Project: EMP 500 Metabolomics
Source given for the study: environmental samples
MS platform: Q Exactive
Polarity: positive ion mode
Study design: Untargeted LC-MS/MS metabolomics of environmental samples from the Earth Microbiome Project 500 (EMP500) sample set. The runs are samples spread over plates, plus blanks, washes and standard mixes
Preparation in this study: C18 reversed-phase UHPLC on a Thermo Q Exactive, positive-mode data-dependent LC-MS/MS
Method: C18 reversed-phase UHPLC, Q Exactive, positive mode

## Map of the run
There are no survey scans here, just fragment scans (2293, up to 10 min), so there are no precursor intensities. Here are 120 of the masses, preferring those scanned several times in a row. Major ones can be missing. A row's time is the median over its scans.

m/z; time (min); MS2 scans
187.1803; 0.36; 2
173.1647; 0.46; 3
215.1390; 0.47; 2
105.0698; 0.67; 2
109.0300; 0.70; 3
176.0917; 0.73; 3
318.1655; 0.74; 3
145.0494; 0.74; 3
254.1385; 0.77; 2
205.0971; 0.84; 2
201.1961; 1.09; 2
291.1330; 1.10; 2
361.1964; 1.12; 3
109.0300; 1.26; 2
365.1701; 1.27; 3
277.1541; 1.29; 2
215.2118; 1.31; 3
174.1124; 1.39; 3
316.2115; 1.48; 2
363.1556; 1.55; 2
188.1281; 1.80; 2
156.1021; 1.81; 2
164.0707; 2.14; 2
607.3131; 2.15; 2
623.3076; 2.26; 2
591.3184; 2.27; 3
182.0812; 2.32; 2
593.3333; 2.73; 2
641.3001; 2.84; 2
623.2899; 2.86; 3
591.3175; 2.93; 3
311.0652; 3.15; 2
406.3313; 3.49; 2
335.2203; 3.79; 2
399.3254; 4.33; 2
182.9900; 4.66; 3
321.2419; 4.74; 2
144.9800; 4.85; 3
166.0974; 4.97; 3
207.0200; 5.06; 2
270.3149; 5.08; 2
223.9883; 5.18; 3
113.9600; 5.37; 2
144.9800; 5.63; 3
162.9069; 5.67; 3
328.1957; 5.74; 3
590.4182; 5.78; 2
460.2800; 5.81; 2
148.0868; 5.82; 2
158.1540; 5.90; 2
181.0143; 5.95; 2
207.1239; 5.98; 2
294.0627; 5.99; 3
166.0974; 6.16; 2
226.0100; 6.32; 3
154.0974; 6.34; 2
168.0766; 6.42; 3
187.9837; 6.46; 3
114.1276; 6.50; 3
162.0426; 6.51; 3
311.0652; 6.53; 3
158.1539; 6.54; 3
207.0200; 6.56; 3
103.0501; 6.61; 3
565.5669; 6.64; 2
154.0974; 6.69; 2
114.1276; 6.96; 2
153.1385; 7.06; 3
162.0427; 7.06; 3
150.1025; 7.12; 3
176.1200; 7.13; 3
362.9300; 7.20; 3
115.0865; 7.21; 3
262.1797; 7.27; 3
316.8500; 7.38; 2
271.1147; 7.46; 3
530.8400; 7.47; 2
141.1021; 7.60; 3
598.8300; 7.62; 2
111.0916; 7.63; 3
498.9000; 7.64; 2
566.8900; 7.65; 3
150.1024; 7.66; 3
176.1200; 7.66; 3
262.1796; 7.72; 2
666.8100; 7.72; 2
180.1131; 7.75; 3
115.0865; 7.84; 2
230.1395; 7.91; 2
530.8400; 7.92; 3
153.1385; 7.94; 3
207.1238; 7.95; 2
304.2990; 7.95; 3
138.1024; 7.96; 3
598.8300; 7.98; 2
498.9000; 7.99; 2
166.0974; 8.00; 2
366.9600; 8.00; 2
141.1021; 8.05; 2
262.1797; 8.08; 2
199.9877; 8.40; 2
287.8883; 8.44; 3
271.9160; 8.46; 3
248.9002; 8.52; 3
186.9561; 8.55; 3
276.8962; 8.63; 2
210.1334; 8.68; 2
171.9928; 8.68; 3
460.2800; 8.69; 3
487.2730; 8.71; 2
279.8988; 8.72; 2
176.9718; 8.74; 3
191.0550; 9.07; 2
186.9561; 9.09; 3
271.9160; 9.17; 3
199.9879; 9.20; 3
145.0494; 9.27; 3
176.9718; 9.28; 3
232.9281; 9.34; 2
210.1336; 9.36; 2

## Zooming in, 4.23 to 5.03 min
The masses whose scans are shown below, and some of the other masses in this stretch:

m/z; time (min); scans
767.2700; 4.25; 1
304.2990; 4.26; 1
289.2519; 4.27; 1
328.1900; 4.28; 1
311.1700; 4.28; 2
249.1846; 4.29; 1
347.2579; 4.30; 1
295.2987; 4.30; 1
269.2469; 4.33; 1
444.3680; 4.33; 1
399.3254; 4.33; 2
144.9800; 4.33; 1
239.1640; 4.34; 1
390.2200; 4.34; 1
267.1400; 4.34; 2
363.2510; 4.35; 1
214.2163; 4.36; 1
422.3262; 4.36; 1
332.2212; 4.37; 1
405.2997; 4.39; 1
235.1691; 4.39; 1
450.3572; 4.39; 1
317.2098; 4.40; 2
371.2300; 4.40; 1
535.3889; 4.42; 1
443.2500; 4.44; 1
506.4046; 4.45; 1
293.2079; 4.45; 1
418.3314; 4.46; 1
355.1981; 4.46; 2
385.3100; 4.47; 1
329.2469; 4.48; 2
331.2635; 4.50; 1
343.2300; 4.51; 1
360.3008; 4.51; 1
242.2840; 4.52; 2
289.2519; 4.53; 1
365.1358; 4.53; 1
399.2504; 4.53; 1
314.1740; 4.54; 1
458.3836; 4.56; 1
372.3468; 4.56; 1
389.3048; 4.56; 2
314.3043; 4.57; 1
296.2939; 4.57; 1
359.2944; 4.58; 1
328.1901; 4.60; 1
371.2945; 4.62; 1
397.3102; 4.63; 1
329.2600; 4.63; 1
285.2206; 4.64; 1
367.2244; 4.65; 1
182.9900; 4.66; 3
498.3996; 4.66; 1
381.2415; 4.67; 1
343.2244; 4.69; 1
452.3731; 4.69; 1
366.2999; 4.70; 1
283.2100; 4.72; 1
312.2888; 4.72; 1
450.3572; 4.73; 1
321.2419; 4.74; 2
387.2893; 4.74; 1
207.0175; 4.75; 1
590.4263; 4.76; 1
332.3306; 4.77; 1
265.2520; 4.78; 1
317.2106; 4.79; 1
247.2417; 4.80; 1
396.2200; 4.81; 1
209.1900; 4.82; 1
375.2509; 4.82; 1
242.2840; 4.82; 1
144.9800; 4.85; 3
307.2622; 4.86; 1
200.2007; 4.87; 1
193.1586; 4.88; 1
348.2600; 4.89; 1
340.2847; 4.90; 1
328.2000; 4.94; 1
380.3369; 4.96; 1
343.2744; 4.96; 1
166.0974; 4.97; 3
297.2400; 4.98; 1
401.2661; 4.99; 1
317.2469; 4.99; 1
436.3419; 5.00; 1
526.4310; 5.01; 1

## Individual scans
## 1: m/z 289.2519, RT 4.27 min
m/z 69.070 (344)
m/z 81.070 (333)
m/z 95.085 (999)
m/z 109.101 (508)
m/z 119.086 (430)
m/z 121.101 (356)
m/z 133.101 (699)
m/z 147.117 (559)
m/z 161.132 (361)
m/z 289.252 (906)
The ion is C20H33O+. (p = 1.00).
Peaks: 289.252 = C20H33O+ (precursor); 161.132 = C12H17+; 147.117 = C11H15+; 133.101 = C10H13+; 121.101 = C9H13+; 119.086 = C9H11+; 109.101 = C8H13+; 95.085 = C7H11+; 81.070 = C6H9+; 69.070 = C5H9+

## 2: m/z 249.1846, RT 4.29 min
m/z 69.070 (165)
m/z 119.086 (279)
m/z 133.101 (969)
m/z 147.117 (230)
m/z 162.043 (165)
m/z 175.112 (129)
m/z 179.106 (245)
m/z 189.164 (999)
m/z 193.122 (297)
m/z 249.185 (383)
The ion is C16H25O2+. (p = 1.00).
Peaks: 249.185 = C16H25O2+ (precursor); 193.122 = C12H17O2+; 189.164 = C14H21+; 179.106 = C11H15O2+; 175.112 = C12H15O+; 147.117 = C11H15+; 133.101 = C10H13+; 119.086 = C9H11+; 69.070 = C5H9+

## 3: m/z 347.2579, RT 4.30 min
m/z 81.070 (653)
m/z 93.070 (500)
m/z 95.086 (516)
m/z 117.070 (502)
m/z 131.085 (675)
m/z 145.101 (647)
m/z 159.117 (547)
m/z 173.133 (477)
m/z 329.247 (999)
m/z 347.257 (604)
The ion is C22H35O3+. (p = 1.00).
Peaks: 347.257 = C22H35O3+ (precursor); 329.247 = C22H33O2+; 173.133 = C13H17+; 159.117 = C12H15+; 145.101 = C11H13+; 131.085 = C10H11+; 117.070 = C9H9+; 95.086 = C7H11+; 93.070 = C7H9+; 81.070 = C6H9+

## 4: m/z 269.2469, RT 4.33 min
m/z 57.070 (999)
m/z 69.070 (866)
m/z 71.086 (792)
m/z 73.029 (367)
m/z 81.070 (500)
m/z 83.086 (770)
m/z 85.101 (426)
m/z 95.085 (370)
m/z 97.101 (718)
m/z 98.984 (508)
The ion is C17H33O2+. (p = 1.00).
Structure candidates for C17H34O3 [M+H-H2O]+, most likely first: methyl 7-hydroxyhexadecanoate, CCCCCCCCCC(O)CCCCCC(=O)OC: 0.07; methyl 10-hydroxyhexadecanoate, CCCCCCC(O)CCCCCCCCC(=O)OC: 0.07; methyl 8-hydroxyhexadecanoate, CCCCCCCCC(O)CCCCCCC(=O)OC: 0.06; methyl 6-hydroxyhexadecanoate, CCCCCCCCCCC(O)CCCCC(=O)OC: 0.05; methyl 9-hydroxyhexadecanoate, CCCCCCCC(O)CCCCCCCC(=O)OC: 0.03; other: 0.72
Peaks: 97.101 = C7H13+; 95.085 = C7H11+; 85.101 = C6H13+; 83.086 = C6H11+; 81.070 = C6H9+; 73.029 = C3H5O2+; 71.086 = C5H11+; 69.070 = C5H9+; 57.070 = C4H9+

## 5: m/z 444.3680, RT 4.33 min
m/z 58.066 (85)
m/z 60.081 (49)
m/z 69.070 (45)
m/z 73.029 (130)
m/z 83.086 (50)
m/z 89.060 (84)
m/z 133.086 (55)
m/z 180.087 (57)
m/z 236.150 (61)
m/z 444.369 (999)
The ion is C25H50NO5+. (p = 0.96).
Peaks: 444.369 = C25H50NO5+ (precursor); 236.150 = C10H22NO5+; 180.087 = C6H14NO5+; 83.086 = C6H11+; 73.029 = C3H5O2+; 69.070 = C5H9+; 60.081 = C3H10N+; 58.066 = C3H8N+

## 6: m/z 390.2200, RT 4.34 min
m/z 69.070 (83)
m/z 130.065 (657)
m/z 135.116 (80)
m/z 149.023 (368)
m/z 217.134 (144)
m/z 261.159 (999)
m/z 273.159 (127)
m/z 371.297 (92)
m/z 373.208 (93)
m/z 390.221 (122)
Small ions: 135.116 C10H15+, 130.065 C9H8N+, 69.070 C5H9+. Commonly read as 130.065 (indole methylene), though other structures fit. No formula scored well. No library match.

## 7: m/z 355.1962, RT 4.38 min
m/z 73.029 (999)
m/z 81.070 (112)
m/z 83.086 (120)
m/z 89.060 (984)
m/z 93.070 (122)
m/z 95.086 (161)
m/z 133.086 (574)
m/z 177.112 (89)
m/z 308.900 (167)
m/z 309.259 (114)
C15H31O9+; most likely C15H30O9 as [M+H]+. No structure assigned. (p = 0.85).
Structure candidates for C15H30O9 [M+H]+, most likely first: O=COCCOCCOCCOCCOCCOCCOCCO (in silico): 0.13; O=C(O)CCOCCOCCOCCOCCOCCOCCO: 0.07; other: 0.80
Peaks: 177.112 = C8H17O4+; 133.086 = C6H13O3+; 95.086 = C7H11+; 93.070 = C7H9+; 89.060 = C4H9O2+; 83.086 = C6H11+; 81.070 = C6H9+; 73.029 = C3H5O2+

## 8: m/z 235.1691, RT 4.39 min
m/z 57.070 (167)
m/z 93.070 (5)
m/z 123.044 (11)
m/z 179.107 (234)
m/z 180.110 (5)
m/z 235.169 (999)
[M+H]+ of C15H22O2, probably 3,5-Ditert-butyl-4-hydroxybenzaldehyde, CC(C)(C)c1cc(C=O)cc(C(C)(C)C)c1O. (p = 0.88).
Structure candidates for C15H22O2 [M+H]+, most likely first: 3,5-Ditert-butyl-4-hydroxybenzaldehyde, CC(C)(C)c1cc(C=O)cc(C(C)(C)C)c1O: 0.88; 3,5-Di-tert-butylsalicylaldehyde, CC(C)(C)c1cc(C=O)c(O)c(C(C)(C)C)c1: 0.06; other: 0.06
Peaks: 235.169 = C15H23O2+ (precursor); 179.107 = C11H15O2+ (piece *c1cc(C=O)cc(C(C)(C)C)c1O); 123.044 = C7H7O2+; 57.070 = C4H9+ (piece *C(C)(C)C)

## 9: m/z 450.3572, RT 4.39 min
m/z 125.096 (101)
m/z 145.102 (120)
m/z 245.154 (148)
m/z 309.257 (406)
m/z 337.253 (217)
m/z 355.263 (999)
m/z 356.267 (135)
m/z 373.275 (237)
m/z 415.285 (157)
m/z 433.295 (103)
Tentative composition C27H48NO4+. (p = 0.78). Likely class: Steroids and steroid derivatives.
Peaks: 373.275 = C24H37O3+; 355.263 = C24H35O2+; 337.253 = C24H33O+; 245.154 = C16H21O2+; 145.102 = C11H13+; 125.096 = C8H13O+

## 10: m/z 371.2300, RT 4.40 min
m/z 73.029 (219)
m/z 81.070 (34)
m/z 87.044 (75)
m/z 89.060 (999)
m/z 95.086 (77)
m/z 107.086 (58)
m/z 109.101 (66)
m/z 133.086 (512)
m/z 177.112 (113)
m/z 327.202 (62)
[M+H]+ of C16H34O9; probably Octaethylene glycol, OCCOCCOCCOCCOCCOCCOCCOCCO or a near isomer. (p = 0.75).
Structure candidates for C16H34O9 [M+H]+, most likely first: Octaethylene glycol, OCCOCCOCCOCCOCCOCCOCCOCCO: 0.44; other: 0.56
Peaks: 327.202 = C14H31O8+; 177.112 = C8H17O4+; 133.086 = C6H13O3+; 109.101 = C8H13+; 107.086 = C8H11+; 95.086 = C7H11+; 89.060 = C4H9O2+; 87.044 = C4H7O2+; 73.029 = C3H5O2+

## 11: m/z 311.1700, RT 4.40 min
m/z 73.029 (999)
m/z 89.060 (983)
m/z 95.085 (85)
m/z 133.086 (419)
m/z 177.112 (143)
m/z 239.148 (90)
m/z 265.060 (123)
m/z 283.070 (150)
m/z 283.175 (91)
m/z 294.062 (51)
[M+H]+ of C13H26O8; a weak lead is O=COCCOCCOCCOCCOCCOCCO or something close to it. (p = 0.52).
Structure candidates for C13H26O8 [M+H]+, most likely first: O=COCCOCCOCCOCCOCCOCCO: 0.36; other: 0.64
Peaks: 283.175 = C12H27O7+; 239.148 = C10H23O6+; 177.112 = C8H17O4+; 133.086 = C6H13O3+; 95.085 = C7H11+; 89.060 = C4H9O2+; 73.029 = C3H5O2+

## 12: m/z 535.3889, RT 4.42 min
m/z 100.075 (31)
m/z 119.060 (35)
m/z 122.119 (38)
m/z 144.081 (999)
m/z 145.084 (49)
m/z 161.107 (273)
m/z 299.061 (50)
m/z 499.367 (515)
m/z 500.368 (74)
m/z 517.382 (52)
C34H51N2O3+; most likely C34H50N2O3 as [M+H]+. No structure assigned. (p = 0.98).
Structure candidates for C34H50N2O3 [M+H]+, most likely first: CC(CCC(=O)NCCc1c[nH]c2ccccc12)C1CCC2C3C(O)CC4CC(O)CCC4(C)C3CCC12C: 0.11; CC(CCC(=O)NCCc1c[nH]c2ccccc12)C1CCC2C3CC(O)C4CC(O)CCC4(C)C3CCC12C (in silico): 0.09; Deoxycholyl tryptamine, CC(CCC(=O)NCCc1c[nH]c2ccccc12)C1CCC2C3CCC4CC(O)CCC4(C)C3CC(O)C12C: 0.03; other: 0.77
Peaks: 499.367 = C34H47N2O+; 161.107 = C10H13N2+; 144.081 = C10H10N+

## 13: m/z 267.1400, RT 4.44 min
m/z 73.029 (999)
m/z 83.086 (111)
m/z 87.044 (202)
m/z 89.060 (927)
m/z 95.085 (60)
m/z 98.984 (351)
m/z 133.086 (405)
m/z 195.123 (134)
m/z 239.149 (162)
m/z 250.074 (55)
Small ions: 95.085 C7H11+, 89.060 C4H9O2+, 87.044 C4H7O2+, 83.086 C6H11+, 73.029 C3H5O2+. Commonly read as 89.060 (polyethylene glycol unit), though other structures fit. No formula scored well. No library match.

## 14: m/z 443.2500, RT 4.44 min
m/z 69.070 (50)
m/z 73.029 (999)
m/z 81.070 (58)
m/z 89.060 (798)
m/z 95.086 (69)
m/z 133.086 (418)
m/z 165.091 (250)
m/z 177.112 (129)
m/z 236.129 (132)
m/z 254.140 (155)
C19H39O11+; most likely C19H38O11 as [M+H]+. No structure assigned. (p = 0.74).
Structure candidates for C19H38O11 [M+H]+, most likely first: O=COCCOCCOCCOCCOCCOCCOCCOCCOCCO (in silico): 0.17; O=C(O)CCOCCOCCOCCOCCOCCOCCOCCOCCO: 0.05; other: 0.78
Peaks: 177.112 = C8H17O4+; 165.091 = C10H13O2+; 133.086 = C6H13O3+; 95.086 = C7H11+; 89.060 = C4H9O2+; 81.070 = C6H9+; 73.029 = C3H5O2+; 69.070 = C5H9+

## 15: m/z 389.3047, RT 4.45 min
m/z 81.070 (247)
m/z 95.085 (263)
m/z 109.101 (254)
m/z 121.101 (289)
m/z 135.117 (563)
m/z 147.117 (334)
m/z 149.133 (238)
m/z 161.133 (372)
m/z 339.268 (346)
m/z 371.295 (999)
The ion is C25H41O3+. (p = 1.00).
Structure candidates for C25H42O4 [M+H-H2O]+, most likely first: Methyl Deoxycholate, COC(=O)CCC(C)C1CCC2C3CCC4CC(O)CCC4(C)C3CC(O)C12C: 0.23; COC1CCC2(C)C(CCC3C2CC(O)C2(C)C(C(C)CCC(=O)O)CCC32)C1: 0.03; other: 0.74
Peaks: 371.295 = C25H39O2+; 339.268 = C24H35O+; 161.133 = C12H17+; 149.133 = C11H17+; 147.117 = C11H15+; 135.117 = C10H15+; 121.101 = C9H13+; 109.101 = C8H13+; 95.085 = C7H11+; 81.070 = C6H9+

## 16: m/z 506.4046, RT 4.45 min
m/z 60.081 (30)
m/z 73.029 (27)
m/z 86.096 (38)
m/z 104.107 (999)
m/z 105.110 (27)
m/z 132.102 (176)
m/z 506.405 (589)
Precursor ion composition C27H56NO7+; no structure assigned.

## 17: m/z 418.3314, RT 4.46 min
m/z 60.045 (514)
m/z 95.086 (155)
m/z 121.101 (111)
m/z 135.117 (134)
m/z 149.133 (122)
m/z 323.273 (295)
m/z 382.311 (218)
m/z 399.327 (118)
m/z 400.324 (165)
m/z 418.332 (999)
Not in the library, but it fragments like Lithocholyl Ethanolamine (CC(CCC(=O)NCCO)C1CCC2C3CCC4CC(O)CCC4(C)C3CCC12C) offset by -2.0157 = -H2. Formula C26H43NO3, [M+H]+. Likely change: two fewer hydrogens (one more ring or double bond). The link is tentative.
Peaks: 418.332 = C26H44NO3+ (precursor); 323.273 = C24H35+; 149.133 = C11H17+; 135.117 = C10H15+; 121.101 = C9H13+; 95.086 = C7H11+; 60.045 = C2H6NO+

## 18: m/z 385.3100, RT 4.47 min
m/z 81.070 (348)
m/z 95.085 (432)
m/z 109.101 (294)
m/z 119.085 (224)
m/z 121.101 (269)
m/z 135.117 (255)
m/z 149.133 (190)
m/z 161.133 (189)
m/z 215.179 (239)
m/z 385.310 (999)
The ion is C26H41O2+. (p = 1.00).
Peaks: 385.310 = C26H41O2+ (precursor); 215.179 = C16H23+; 161.133 = C12H17+; 149.133 = C11H17+; 135.117 = C10H15+; 121.101 = C9H13+; 119.085 = C9H11+; 109.101 = C8H13+; 95.085 = C7H11+; 81.070 = C6H9+

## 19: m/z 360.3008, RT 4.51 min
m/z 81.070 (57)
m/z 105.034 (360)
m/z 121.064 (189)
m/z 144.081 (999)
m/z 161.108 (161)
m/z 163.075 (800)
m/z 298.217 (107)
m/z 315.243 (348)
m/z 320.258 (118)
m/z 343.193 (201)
Mass differences fit C2H7N to 315.243. Small ions: 161.108 C10H13N2+, 144.081 C10H10N+, 81.070 C6H9+. No formula scored well. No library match.

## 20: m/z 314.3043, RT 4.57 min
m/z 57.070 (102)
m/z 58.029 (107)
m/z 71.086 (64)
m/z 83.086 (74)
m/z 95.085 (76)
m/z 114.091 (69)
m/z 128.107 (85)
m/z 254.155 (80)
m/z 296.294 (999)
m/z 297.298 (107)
The ion is C19H40NO2+. (p = 1.00).
Peaks: 296.294 = C19H38NO+; 128.107 = C7H14NO+; 114.091 = C6H12NO+; 95.085 = C7H11+; 83.086 = C6H11+; 71.086 = C5H11+; 58.029 = C2H4NO+; 57.070 = C4H9+

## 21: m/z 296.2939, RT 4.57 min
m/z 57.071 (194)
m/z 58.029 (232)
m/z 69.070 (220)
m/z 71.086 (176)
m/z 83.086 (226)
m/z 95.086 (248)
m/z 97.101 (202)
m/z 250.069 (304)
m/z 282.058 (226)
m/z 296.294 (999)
Tentative composition C19H38NO+. The call may need more than this one scan. (p = 0.62).
Peaks: 296.294 = C19H38NO+ (precursor); 97.101 = C7H13+; 95.086 = C7H11+; 83.086 = C6H11+; 71.086 = C5H11+; 69.070 = C5H9+; 58.029 = C2H4NO+; 57.071 = C4H9+

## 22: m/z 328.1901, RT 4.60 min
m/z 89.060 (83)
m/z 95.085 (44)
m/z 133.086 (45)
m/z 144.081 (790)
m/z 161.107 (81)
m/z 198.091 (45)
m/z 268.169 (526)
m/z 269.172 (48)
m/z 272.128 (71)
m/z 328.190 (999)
The ion is C20H26NO3+. (p = 1.00).
Peaks: 328.190 = C20H26NO3+ (precursor); 272.128 = C16H18NO3+; 268.169 = C18H22NO+; 198.091 = C13H12NO+; 144.081 = C10H10N+; 95.085 = C7H11+

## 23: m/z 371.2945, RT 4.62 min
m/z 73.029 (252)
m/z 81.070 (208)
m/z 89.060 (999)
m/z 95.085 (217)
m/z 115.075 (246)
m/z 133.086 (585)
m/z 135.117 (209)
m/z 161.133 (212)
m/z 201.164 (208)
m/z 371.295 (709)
The ion is C25H39O2+. (p = 1.00).
Peaks: 371.295 = C25H39O2+ (precursor); 201.164 = C15H21+; 161.133 = C12H17+; 135.117 = C10H15+; 115.075 = C6H11O2+; 95.085 = C7H11+; 81.070 = C6H9+; 73.029 = C3H5O2+

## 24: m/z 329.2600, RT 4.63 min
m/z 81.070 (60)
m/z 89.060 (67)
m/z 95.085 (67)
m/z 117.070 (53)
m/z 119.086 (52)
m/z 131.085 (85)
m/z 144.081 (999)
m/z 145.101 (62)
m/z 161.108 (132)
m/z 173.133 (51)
Tentative composition C21H33N2O+. (p = 0.77).
Peaks: 173.133 = C13H17+; 161.108 = C10H13N2+; 145.101 = C11H13+; 144.081 = C10H10N+; 131.085 = C10H11+; 119.086 = C9H11+; 117.070 = C9H9+; 95.085 = C7H11+; 81.070 = C6H9+

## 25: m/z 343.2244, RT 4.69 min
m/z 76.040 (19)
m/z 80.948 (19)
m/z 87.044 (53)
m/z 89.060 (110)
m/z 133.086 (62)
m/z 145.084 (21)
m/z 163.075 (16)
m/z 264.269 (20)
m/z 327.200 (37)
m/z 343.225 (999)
C20H32NaO3+; most likely C20H32O3 as [M+Na]+. No structure assigned. (p = 0.72).
Peaks: 343.225 = C20H32NaO3+ (precursor); 163.075 = C10H11O2+; 87.044 = C4H7O2+

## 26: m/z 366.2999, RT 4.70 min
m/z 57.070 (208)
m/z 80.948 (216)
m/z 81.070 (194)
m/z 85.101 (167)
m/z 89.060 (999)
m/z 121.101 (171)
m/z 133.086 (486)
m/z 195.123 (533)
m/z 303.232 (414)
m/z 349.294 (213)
Tentative composition C22H40NO3+. (p = 0.89).
Peaks: 303.232 = C20H31O2+; 121.101 = C9H13+; 85.101 = C6H13+; 81.070 = C6H9+; 57.070 = C4H9+

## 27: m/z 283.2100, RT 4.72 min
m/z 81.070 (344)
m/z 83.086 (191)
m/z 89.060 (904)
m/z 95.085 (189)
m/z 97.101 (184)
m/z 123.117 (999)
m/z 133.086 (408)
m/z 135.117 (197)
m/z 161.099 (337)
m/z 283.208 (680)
Small ions: 135.117 C10H15+, 123.117 C9H15+, 97.101 C7H13+, 95.085 C7H11+, 83.086 C6H11+, 81.070 C6H9+. No formula scored well. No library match.

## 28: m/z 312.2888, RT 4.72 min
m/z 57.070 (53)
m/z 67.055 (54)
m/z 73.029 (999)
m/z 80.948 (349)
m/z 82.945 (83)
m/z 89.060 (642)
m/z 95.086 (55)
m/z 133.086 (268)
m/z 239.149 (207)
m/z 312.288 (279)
Tentative composition C19H38NO2+. (p = 0.68).
Peaks: 312.288 = C19H38NO2+ (precursor); 95.086 = C7H11+; 73.029 = C3H5O2+; 67.055 = C5H7+; 57.070 = C4H9+

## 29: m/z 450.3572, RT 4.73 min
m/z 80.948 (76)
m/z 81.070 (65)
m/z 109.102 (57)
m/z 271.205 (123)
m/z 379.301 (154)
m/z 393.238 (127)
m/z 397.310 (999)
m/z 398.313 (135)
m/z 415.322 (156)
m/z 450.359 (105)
C27H48NO4+; most likely C27H44O4 as [M+NH4]+. No structure assigned. (p = 0.86).
Structure candidates for C27H44O4 [M+NH4]+, most likely first: 3beta,7alpha-Dihydroxy-5-cholestenoate, CC(CCCC(C)C1CCC2C3C(O)C=C4CC(O)CCC4(C)C3CCC12C)C(=O)O: 0.17; CC(CCCC(C)C1CCC2C3=CCC4CC(O)CCC4(C)C3CC(O)C21C)C(=O)O (in silico): 0.03; other: 0.80
Peaks: 450.359 = C27H48NO4+ (precursor); 415.322 = C27H43O3+; 397.310 = C27H41O2+; 379.301 = C27H39O+; 109.102 = C8H13+; 81.070 = C6H9+

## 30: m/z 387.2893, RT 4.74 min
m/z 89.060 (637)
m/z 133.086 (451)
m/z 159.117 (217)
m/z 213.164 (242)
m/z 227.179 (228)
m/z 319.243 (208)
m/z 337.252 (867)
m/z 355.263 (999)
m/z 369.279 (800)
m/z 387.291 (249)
The ion is C25H39O3+. (p = 1.00). Likely class: Steroids and steroid derivatives.
Peaks: 387.291 = C25H39O3+ (precursor); 369.279 = C25H37O2+; 355.263 = C24H35O2+; 337.252 = C24H33O+; 319.243 = C24H31+; 227.179 = C17H23+; 213.164 = C16H21+; 159.117 = C12H15+

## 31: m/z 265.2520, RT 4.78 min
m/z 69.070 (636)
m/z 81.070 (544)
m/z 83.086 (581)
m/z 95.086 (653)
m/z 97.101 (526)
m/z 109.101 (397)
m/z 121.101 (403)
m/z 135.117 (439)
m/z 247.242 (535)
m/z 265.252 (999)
The ion is C18H33O+. (p = 1.00).
Peaks: 265.252 = C18H33O+ (precursor); 247.242 = C18H31+; 135.117 = C10H15+; 121.101 = C9H13+; 109.101 = C8H13+; 97.101 = C7H13+; 95.086 = C7H11+; 83.086 = C6H11+; 81.070 = C6H9+; 69.070 = C5H9+

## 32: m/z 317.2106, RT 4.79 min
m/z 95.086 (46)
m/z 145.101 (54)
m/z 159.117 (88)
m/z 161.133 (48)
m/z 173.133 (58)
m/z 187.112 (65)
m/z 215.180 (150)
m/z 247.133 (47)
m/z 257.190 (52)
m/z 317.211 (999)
The ion is C20H29O3+. (p = 1.00).
Peaks: 317.211 = C20H29O3+ (precursor); 257.190 = C18H25O+; 247.133 = C15H19O3+; 215.180 = C16H23+; 187.112 = C13H15O+; 173.133 = C13H17+; 161.133 = C12H17+; 159.117 = C12H15+; 145.101 = C11H13+; 95.086 = C7H11+

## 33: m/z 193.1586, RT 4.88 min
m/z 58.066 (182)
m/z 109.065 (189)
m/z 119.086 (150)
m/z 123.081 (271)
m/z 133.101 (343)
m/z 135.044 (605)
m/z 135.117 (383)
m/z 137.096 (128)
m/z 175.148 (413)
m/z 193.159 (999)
The ion is C13H21O+. (p = 1.00).
Peaks: 193.159 = C13H21O+ (precursor); 175.148 = C13H19+; 137.096 = C9H13O+; 135.117 = C10H15+; 133.101 = C10H13+; 123.081 = C8H11O+; 119.086 = C9H11+; 109.065 = C7H9O+

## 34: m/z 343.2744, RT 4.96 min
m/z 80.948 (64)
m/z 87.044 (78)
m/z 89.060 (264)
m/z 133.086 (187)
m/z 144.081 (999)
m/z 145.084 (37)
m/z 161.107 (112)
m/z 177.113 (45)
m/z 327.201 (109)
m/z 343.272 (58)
Small ions: 161.107 C10H13N2+, 144.081 C10H10N+, 133.086 C6H13O3+, 89.060 C4H9O2+, 87.044 C4H7O2+. Commonly read as 133.086 (polyethylene glycol unit), 89.060 (polyethylene glycol unit), though other structures fit. No formula scored well. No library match.

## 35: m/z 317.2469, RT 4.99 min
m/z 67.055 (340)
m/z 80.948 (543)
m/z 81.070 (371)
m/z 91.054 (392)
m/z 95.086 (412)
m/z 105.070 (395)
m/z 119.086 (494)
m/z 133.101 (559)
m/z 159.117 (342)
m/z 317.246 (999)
Tentatively the lipid FA 20:5 methyl ester (C21H32O2, [M+H]+). (p = 0.56).
Peaks: 317.246 = C21H33O2+ (precursor); 159.117 = C12H15+; 133.101 = C10H13+; 119.086 = C9H11+; 105.070 = C8H9+; 95.086 = C7H11+; 91.054 = C7H7+; 81.070 = C6H9+; 67.055 = C5H7+

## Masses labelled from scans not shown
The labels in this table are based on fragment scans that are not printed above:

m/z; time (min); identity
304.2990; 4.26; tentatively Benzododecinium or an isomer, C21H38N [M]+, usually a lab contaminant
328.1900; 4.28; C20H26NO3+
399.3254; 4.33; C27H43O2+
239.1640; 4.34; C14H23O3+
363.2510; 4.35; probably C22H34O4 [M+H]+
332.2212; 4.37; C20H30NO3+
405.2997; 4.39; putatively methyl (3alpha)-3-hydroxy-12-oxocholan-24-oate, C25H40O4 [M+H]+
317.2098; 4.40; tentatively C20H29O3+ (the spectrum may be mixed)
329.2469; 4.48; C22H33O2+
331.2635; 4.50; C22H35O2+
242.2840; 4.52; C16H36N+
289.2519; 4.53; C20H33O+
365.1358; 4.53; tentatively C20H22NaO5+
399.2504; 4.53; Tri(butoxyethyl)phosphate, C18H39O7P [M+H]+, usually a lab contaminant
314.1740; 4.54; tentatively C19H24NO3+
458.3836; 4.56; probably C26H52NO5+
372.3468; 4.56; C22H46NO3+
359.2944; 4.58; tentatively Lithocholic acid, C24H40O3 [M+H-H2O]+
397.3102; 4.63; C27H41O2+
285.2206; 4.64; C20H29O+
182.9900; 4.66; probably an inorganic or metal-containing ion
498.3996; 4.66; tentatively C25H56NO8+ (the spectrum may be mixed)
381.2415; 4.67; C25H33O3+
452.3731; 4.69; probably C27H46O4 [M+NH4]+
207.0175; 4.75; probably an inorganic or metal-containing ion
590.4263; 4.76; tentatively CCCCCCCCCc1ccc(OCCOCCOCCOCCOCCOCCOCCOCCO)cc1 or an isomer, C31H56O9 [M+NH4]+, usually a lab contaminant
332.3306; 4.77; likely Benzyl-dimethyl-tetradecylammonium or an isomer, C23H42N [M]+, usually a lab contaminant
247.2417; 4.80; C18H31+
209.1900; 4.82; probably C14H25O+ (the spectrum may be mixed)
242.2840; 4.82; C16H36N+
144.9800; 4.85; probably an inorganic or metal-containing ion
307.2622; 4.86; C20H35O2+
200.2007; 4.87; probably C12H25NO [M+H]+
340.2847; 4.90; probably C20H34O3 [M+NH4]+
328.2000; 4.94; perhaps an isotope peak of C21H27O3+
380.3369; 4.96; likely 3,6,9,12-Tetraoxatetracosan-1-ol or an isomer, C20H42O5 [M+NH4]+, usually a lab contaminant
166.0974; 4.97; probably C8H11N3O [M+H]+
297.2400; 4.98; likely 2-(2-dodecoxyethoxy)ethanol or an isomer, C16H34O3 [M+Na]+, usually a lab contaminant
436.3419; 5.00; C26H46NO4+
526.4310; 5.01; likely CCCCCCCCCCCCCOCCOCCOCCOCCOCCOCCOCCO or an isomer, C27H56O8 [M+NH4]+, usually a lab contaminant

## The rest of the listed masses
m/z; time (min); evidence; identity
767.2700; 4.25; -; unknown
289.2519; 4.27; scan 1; C20H33O+
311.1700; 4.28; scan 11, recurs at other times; tentatively O=COCCOCCOCCOCCOCCOCCO or an isomer, C13H26O8 [M+H]+, usually a lab contaminant (perhaps background, or a peak's tail)
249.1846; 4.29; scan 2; C16H25O2+
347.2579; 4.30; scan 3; C22H35O3+
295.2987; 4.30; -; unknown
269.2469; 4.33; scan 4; C17H33O2+
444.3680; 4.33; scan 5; C25H50NO5+
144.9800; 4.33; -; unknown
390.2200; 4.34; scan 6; unknown
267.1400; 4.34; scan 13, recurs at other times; unknown (perhaps background, or a peak's tail)
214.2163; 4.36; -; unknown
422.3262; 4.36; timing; probably [M+NH4]+ of the molecule that gives 405.2997 (C25H40O4)
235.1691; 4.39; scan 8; likely 3,5-Ditert-butyl-4-hydroxybenzaldehyde, C15H22O2 [M+H]+, usually a lab contaminant
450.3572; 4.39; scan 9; tentatively C27H48NO4+
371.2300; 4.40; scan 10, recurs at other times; likely Octaethylene glycol or an isomer, C16H34O9 [M+H]+, usually a lab contaminant (perhaps background, or a peak's tail)
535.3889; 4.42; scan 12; probably C34H50N2O3 [M+H]+
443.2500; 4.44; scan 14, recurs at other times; probably C19H38O11 [M+H]+ (perhaps background, or a peak's tail)
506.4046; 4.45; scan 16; C27H56NO7+
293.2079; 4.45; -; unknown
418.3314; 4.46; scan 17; probably C26H43NO3 [M+H]+
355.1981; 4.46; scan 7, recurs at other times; probably C15H30O9 [M+H]+ (perhaps background, or a peak's tail)
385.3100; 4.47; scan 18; C26H41O2+
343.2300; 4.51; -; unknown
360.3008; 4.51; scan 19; unknown
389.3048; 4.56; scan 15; C25H41O3+
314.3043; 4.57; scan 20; C19H40NO2+
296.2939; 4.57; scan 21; tentatively C19H38NO+
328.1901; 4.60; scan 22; C20H26NO3+
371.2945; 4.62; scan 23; C25H39O2+
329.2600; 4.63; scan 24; tentatively C21H33N2O+
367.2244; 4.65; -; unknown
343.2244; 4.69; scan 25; probably C20H32O3 [M+Na]+
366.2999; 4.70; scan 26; tentatively C22H40NO3+
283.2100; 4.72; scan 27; unknown
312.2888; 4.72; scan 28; tentatively C19H38NO2+
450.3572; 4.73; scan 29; probably C27H44O4 [M+NH4]+
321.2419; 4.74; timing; probably [M+H]+ of the molecule that gives 343.2244 (C20H32O3)
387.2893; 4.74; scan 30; C25H39O3+
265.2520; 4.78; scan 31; C18H33O+
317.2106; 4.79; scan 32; C20H29O3+
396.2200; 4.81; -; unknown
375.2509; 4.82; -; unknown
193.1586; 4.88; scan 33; C13H21O+
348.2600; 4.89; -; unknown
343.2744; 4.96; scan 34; unknown
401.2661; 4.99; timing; probably [M+K]+ of the molecule that gives 380.3369 (likely 3,6,9,12-Tetraoxatetracosan-1-ol or an isomer), usually a lab contaminant
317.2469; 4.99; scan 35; tentatively FA 20:5 methyl ester, C21H32O2 [M+H]+

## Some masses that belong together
- At 4.39 min, 2 masses probably come from one molecule, putatively methyl (3alpha)-3-hydroxy-12-oxocholan-24-oate (C25H40O4): 405.2997 [M+H]+ and 422.3262 [M+NH4]+.
- At 4.69 min, 2 masses probably come from one molecule, C20H32O3: 343.2244 [M+Na]+ and 321.2419 [M+H]+.
- At 4.96 min, 2 masses probably come from one molecule, likely 3,6,9,12-Tetraoxatetracosan-1-ol or an isomer (C20H42O5), usually a lab contaminant: 380.3369 [M+NH4]+ and 401.2661 [M+K]+.